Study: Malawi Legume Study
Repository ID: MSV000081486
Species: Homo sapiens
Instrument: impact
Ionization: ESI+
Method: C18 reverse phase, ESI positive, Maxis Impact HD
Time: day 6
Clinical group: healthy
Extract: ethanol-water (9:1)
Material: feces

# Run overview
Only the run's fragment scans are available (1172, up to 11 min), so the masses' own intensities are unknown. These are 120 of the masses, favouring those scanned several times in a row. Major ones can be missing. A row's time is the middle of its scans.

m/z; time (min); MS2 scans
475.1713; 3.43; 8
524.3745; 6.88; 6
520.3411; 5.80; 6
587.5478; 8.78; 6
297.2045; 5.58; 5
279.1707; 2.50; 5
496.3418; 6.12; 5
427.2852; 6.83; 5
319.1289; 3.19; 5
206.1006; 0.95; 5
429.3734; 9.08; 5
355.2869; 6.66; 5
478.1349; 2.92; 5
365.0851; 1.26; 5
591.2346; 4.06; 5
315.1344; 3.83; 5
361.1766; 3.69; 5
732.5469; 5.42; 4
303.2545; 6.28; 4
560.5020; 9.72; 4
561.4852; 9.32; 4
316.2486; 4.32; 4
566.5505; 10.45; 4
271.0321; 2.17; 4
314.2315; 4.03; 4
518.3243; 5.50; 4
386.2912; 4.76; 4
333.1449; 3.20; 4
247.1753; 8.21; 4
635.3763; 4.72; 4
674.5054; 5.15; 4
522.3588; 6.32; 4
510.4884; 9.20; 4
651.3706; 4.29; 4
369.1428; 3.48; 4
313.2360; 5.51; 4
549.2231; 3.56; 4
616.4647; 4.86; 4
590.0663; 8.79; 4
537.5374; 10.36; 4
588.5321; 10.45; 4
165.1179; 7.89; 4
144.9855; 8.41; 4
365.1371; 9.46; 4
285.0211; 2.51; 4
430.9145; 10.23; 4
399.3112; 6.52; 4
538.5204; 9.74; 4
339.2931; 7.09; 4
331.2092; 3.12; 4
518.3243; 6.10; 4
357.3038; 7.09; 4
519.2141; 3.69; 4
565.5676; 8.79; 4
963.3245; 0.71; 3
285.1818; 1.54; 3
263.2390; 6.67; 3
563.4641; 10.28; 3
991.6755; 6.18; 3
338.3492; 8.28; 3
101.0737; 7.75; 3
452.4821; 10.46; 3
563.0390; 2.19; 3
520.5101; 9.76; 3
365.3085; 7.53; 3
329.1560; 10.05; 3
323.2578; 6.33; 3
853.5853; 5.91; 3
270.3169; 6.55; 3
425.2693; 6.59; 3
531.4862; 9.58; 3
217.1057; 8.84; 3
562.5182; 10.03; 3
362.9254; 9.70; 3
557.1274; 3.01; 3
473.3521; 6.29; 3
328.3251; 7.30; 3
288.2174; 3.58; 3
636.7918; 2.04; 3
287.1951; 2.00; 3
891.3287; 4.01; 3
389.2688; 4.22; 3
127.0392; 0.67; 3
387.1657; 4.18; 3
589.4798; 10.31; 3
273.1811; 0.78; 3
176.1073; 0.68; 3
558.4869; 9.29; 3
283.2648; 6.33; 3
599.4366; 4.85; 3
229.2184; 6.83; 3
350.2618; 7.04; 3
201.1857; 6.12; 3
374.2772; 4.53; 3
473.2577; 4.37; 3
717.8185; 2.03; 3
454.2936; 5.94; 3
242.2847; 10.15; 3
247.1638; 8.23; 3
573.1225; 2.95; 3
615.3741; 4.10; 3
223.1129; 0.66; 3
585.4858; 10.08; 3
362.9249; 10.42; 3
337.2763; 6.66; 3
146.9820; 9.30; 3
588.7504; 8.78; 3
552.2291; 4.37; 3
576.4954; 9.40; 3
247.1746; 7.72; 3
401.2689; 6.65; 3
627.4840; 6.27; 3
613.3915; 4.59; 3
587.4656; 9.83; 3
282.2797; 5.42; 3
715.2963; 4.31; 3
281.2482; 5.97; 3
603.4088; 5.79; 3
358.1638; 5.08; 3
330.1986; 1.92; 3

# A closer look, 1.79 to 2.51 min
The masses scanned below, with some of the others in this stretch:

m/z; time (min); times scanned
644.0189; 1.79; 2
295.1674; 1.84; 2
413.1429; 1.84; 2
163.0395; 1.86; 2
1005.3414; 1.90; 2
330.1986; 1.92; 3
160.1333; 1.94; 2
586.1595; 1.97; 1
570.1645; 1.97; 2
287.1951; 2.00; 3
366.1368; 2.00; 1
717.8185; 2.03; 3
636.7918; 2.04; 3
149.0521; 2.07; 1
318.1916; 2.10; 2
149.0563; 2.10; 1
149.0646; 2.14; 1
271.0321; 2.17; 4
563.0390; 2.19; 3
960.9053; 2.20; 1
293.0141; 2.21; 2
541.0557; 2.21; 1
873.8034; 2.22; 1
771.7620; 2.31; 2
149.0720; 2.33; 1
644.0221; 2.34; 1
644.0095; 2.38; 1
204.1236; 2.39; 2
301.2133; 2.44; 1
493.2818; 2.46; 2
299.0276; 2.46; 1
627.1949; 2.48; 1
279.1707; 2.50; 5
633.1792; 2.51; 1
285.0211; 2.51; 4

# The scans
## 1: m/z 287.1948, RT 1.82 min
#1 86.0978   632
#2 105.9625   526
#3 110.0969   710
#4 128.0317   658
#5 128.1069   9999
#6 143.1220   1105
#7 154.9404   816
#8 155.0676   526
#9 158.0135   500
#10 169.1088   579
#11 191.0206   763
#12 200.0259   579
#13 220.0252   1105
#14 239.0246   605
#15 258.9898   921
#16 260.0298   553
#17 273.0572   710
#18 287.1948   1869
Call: C14H27N2O4+; most likely C14H26N2O4 as [M+H]+. No structure assigned. This scan alone may not settle the call. (p = 0.87)

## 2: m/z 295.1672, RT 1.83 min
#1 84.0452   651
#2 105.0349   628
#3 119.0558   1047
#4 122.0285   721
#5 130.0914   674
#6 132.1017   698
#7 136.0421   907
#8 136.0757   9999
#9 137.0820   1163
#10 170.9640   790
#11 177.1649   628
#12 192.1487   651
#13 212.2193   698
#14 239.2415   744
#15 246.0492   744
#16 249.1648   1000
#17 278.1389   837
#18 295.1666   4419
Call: Fragment formulas: 278.1389 C15H20NO4+, 137.0820 C5H13O4+, 136.0757 C8H10NO+, 132.1017 C6H14NO2+. Tentatively H-Tyr-Leu-OH, CC(C)CC(NC(=O)C(N)Cc1ccc(O)cc1)C(=O)O or a related isomer (C15H22N2O4, [M+H]+). (p = 0.58).
Chance of each structure for C15H22N2O4 [M+H]+:
- H-Tyr-Leu-OH, CC(C)CC(NC(=O)C(N)Cc1ccc(O)cc1)C(=O)O, p=0.15
- other, p=0.85

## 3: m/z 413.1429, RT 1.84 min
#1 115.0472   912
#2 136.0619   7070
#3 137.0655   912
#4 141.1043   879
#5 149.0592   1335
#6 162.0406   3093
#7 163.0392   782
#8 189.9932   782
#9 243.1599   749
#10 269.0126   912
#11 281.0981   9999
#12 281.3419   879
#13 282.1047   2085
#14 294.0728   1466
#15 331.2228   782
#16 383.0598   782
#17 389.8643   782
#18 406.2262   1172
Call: Likely N6-Threonylcarbamoyladenosine, CC(O)C(NC(=O)Nc1ncnc2c1ncn2C1OC(CO)C(O)C1O)C(=O)O (C15H20N6O8, [M+H]+). (p = 0.81). Class: Purine nucleosides.
Chance of each structure for C15H20N6O8 [M+H]+:
- N6-Threonylcarbamoyladenosine, CC(O)C(NC(=O)Nc1ncnc2c1ncn2C1OC(CO)C(O)C1O)C(=O)O, p=0.81
- other, p=0.19

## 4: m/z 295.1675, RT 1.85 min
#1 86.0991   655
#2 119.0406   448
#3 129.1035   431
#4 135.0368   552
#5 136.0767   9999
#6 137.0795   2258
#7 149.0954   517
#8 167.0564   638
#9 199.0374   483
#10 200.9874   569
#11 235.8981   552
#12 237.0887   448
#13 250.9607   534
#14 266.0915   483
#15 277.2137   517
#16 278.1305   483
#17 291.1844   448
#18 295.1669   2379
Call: Fragment formulas: 237.0887 C11H13N2O4+, 149.0954 C10H13O+, 136.0767 C8H10NO+, 129.1035 C6H13N2O+. Tentatively H-Tyr-Leu-OH, CC(C)CC(NC(=O)C(N)Cc1ccc(O)cc1)C(=O)O or a related isomer (C15H22N2O4, [M+H]+). (p = 0.57)

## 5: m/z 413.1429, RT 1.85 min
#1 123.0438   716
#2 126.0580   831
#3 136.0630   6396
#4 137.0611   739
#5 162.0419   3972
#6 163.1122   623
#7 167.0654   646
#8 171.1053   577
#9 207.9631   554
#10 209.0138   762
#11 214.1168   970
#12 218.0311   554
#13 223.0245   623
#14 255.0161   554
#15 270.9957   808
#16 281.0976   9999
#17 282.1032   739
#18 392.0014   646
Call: Likely N6-Threonylcarbamoyladenosine, CC(O)C(NC(=O)Nc1ncnc2c1ncn2C1OC(CO)C(O)C1O)C(=O)O (C15H20N6O8, [M+H]+). (p = 0.79).
Chance of each structure for C15H20N6O8 [M+H]+:
- N6-Threonylcarbamoyladenosine, CC(O)C(NC(=O)Nc1ncnc2c1ncn2C1OC(CO)C(O)C1O)C(=O)O, p=0.79
- other, p=0.21

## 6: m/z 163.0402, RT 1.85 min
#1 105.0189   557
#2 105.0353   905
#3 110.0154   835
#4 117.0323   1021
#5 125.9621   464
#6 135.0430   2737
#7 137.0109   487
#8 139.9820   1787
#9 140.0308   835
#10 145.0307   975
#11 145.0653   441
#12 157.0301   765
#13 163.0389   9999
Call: Peaks explained: 135.0430 C8H7O2+, 117.0323 C8H5O+. C9H7O3+; most likely C9H6O3 as [M+H]+. No structure assigned.

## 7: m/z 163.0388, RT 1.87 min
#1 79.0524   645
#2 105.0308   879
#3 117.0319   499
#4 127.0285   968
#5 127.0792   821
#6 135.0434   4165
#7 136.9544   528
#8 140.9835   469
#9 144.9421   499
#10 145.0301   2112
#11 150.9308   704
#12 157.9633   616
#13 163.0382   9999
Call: C9H7O3+; most likely C9H6O3 as [M+H]+. No structure assigned.

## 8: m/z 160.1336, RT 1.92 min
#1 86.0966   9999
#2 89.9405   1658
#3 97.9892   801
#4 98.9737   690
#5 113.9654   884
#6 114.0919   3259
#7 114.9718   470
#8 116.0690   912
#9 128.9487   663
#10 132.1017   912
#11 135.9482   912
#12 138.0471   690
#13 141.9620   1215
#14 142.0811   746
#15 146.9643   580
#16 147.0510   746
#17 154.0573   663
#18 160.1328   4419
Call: Ion formula C8H18NO2+; adduct and structure open. (p = 0.97)

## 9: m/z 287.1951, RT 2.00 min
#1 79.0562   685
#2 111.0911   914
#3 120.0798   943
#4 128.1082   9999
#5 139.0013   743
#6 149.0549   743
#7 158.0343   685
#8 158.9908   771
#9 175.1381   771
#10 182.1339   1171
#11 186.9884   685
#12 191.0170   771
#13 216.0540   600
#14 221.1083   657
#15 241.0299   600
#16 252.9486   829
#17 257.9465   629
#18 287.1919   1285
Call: C14H27N2O4+; most likely C14H26N2O4 as [M+H]+. No structure assigned. (p = 0.87) Class: Carboxylic acids and derivatives. This scan alone may not settle the call.

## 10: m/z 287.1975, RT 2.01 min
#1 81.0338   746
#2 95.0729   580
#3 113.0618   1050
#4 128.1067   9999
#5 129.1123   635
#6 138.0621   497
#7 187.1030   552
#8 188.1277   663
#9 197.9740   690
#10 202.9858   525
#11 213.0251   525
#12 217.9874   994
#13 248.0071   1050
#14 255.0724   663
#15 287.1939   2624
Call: C14H27N2O4+; most likely C14H26N2O4 as [M+H]+. No structure assigned. This scan alone may not settle the call. (p = 0.92)

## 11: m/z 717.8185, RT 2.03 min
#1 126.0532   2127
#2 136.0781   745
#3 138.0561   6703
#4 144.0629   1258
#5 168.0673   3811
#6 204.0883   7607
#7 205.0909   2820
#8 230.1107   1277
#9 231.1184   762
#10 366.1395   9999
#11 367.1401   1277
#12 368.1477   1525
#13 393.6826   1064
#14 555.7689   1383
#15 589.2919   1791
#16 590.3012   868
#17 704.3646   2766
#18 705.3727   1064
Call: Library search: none. No confident formula. Neutral losses: C6H10O5 to 555.7689. By mass alone: 138.0561 C7H8NO2+.

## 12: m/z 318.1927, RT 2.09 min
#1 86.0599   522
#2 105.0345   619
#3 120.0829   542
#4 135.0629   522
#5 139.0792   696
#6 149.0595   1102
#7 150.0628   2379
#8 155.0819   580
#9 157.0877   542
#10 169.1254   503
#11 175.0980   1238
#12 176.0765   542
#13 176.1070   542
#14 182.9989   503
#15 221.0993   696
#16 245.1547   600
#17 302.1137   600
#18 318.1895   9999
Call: Ion formula C15H28NO6+; adduct and structure open. This scan alone may not settle the call.

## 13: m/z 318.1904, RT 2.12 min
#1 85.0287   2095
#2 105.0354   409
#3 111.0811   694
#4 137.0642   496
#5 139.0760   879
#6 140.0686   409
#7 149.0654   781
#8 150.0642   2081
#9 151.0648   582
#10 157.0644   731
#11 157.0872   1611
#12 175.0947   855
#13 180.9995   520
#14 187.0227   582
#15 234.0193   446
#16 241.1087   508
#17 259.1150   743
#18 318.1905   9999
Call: Assigned product ions: 157.0872 C8H13O3+, 157.0644 C11H9O+, 139.0760 C8H11O2+, 85.0287 C4H5O2+. Tentative composition C15H28NO6+.

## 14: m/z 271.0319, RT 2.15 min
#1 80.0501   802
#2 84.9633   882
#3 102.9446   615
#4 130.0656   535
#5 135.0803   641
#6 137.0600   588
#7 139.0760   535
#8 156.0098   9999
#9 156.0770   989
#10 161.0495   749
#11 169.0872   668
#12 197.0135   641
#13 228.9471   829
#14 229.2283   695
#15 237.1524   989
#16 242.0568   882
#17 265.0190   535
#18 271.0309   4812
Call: Assigned product ions: 197.0135 C6H5N4O2S+, 80.0501 C5H6N+. [M+H]+ of C9H10N4O2S2; best candidate, uncertain: sulfamethizole, Cc1nnc(NS(=O)(=O)c2ccc(N)cc2)s1. (p = 0.56).
Chance of each structure for C9H10N4O2S2 [M+H]+:
- sulfamethizole, Cc1nnc(NS(=O)(=O)c2ccc(N)cc2)s1, p=0.56
- other, p=0.44

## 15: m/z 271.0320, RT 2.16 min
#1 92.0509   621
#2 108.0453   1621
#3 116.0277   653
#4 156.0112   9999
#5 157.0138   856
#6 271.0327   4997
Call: Assigned ions: 156.0112 C6H6NO2S+, 108.0453 C6H6NO+. [M+H]+, C9H10N4O2S2, Cc1nnc(NS(=O)(=O)c2ccc(N)cc2)s1, sulfamethizole [level 2]

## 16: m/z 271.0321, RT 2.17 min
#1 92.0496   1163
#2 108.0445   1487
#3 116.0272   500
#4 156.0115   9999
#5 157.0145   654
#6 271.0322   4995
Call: Neutral formula C9H10N4O2S2 ([M+H]+); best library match sulfamethizole, SMILES Cc1nnc(NS(=O)(=O)c2ccc(N)cc2)s1.

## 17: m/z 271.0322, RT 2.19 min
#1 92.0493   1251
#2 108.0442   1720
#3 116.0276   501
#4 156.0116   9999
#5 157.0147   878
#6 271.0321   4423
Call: [M+H]+ of sulfamethizole (C9H10N4O2S2); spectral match. Cc1nnc(NS(=O)(=O)c2ccc(N)cc2)s1

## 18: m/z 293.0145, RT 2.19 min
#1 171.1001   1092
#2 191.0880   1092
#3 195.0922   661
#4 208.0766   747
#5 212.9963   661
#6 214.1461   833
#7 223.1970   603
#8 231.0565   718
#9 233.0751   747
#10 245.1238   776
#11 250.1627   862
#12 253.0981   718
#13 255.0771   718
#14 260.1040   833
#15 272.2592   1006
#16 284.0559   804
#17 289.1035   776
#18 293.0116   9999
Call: Elutes with scan 15, and the two masses fit one molecule, C9H10N4O2S2, as [M+H]+ there and [M+Na]+ here. So this ion is probably C9H10N4NaO2S2+.

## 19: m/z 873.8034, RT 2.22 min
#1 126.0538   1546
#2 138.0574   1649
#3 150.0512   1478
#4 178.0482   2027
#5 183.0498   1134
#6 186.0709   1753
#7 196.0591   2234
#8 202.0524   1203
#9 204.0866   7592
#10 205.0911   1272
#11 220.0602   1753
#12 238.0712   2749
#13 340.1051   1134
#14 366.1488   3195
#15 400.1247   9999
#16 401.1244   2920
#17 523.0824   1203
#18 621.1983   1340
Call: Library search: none. No confident formula.

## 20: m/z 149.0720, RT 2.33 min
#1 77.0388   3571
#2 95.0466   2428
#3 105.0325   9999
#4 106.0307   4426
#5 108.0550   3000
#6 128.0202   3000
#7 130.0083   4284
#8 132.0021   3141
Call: Tentative composition C8H9N2O+. This scan alone may not settle the call.

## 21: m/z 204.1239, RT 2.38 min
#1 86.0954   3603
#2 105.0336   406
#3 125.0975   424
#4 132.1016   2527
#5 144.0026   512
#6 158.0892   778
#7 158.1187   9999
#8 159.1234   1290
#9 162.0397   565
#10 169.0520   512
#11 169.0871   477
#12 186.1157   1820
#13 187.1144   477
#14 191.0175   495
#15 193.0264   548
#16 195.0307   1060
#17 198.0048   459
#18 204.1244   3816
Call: Ion formula C9H18NO4+; adduct and structure open. (p = 0.98) Class: Carboxylic acids and derivatives. This scan alone may not settle the call.

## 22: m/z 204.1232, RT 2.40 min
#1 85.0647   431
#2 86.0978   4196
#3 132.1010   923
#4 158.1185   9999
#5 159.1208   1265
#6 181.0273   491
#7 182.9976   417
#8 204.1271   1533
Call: Ion formula C9H18NO4+; adduct and structure open. This scan alone may not settle the call. (p = 0.98)

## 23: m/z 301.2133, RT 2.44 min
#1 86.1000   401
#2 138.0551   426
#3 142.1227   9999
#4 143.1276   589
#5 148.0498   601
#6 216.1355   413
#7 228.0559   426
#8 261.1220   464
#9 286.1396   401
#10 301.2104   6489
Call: C15H29N2O4+; most likely C15H28N2O4 as [M+H]+. No structure assigned. This scan alone may not settle the call. (p = 0.77)

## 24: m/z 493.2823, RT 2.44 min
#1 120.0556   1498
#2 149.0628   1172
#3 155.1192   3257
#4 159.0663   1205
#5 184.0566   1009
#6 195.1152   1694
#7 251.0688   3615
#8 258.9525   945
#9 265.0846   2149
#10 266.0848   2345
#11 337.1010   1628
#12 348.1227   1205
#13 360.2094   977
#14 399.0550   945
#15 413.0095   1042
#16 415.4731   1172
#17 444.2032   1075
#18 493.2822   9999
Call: Ion formula C28H37N4O4+; adduct and structure open. This scan alone may not settle the call.

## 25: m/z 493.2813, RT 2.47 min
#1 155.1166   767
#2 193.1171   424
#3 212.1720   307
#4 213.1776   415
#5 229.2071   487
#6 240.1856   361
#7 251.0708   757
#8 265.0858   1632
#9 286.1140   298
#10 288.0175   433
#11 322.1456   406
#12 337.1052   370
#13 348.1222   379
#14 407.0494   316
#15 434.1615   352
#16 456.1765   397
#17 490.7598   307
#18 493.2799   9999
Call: Ion formula C28H37N4O4+; adduct and structure open. This scan alone may not settle the call.

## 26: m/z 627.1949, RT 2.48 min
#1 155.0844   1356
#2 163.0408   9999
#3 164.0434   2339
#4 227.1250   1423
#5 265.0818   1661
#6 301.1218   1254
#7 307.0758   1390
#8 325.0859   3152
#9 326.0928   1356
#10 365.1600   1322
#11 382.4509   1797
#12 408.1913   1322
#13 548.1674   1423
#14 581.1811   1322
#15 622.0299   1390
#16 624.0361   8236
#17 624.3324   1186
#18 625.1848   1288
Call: Tentative composition C28H35O16+. Some main peaks are unassigned, so the spectrum may be mixed.

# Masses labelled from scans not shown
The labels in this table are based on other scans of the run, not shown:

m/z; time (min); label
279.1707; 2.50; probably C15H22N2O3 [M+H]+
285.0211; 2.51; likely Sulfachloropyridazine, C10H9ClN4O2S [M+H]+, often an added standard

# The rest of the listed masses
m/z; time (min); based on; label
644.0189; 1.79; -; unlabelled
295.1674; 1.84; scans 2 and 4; tentatively H-Tyr-Leu-OH or an isomer, C15H22N2O4 [M+H]+
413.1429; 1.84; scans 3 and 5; likely N6-Threonylcarbamoyladenosine, C15H20N6O8 [M+H]+
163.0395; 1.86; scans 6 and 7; probably C9H6O3 [M+H]+
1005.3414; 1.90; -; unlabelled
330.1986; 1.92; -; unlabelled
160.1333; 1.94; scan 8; C8H18NO2+
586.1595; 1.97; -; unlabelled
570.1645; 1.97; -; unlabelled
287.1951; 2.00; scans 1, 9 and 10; probably C14H26N2O4 [M+H]+
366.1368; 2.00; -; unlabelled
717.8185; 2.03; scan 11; unlabelled
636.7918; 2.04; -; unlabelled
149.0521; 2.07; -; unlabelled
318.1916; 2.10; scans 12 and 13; probably C15H28NO6+
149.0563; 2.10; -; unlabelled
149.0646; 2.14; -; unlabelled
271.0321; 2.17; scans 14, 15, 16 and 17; putatively sulfamethizole, C9H10N4O2S2 [M+H]+, often an added standard
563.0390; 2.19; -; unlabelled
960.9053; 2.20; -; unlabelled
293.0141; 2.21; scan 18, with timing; probably [M+Na]+ of the molecule that gives 271.0321 (putatively sulfamethizole), often an added standard
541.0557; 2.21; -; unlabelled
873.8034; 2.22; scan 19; unlabelled
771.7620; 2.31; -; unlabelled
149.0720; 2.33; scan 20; tentatively C8H9N2O+
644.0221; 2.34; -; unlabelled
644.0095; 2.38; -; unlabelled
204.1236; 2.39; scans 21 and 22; probably C9H18NO4+
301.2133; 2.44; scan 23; probably C15H28N2O4 [M+H]+
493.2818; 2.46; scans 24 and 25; probably C28H37N4O4+
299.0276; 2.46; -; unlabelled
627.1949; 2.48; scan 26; tentatively C28H35O16+ (the spectrum may be mixed)
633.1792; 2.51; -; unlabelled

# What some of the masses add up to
- At 2.17 min, 2 masses probably come from one molecule, putatively sulfamethizole (C9H10N4O2S2), often an added standard: 271.0321 [M+H]+ and 293.0141 [M+Na]+.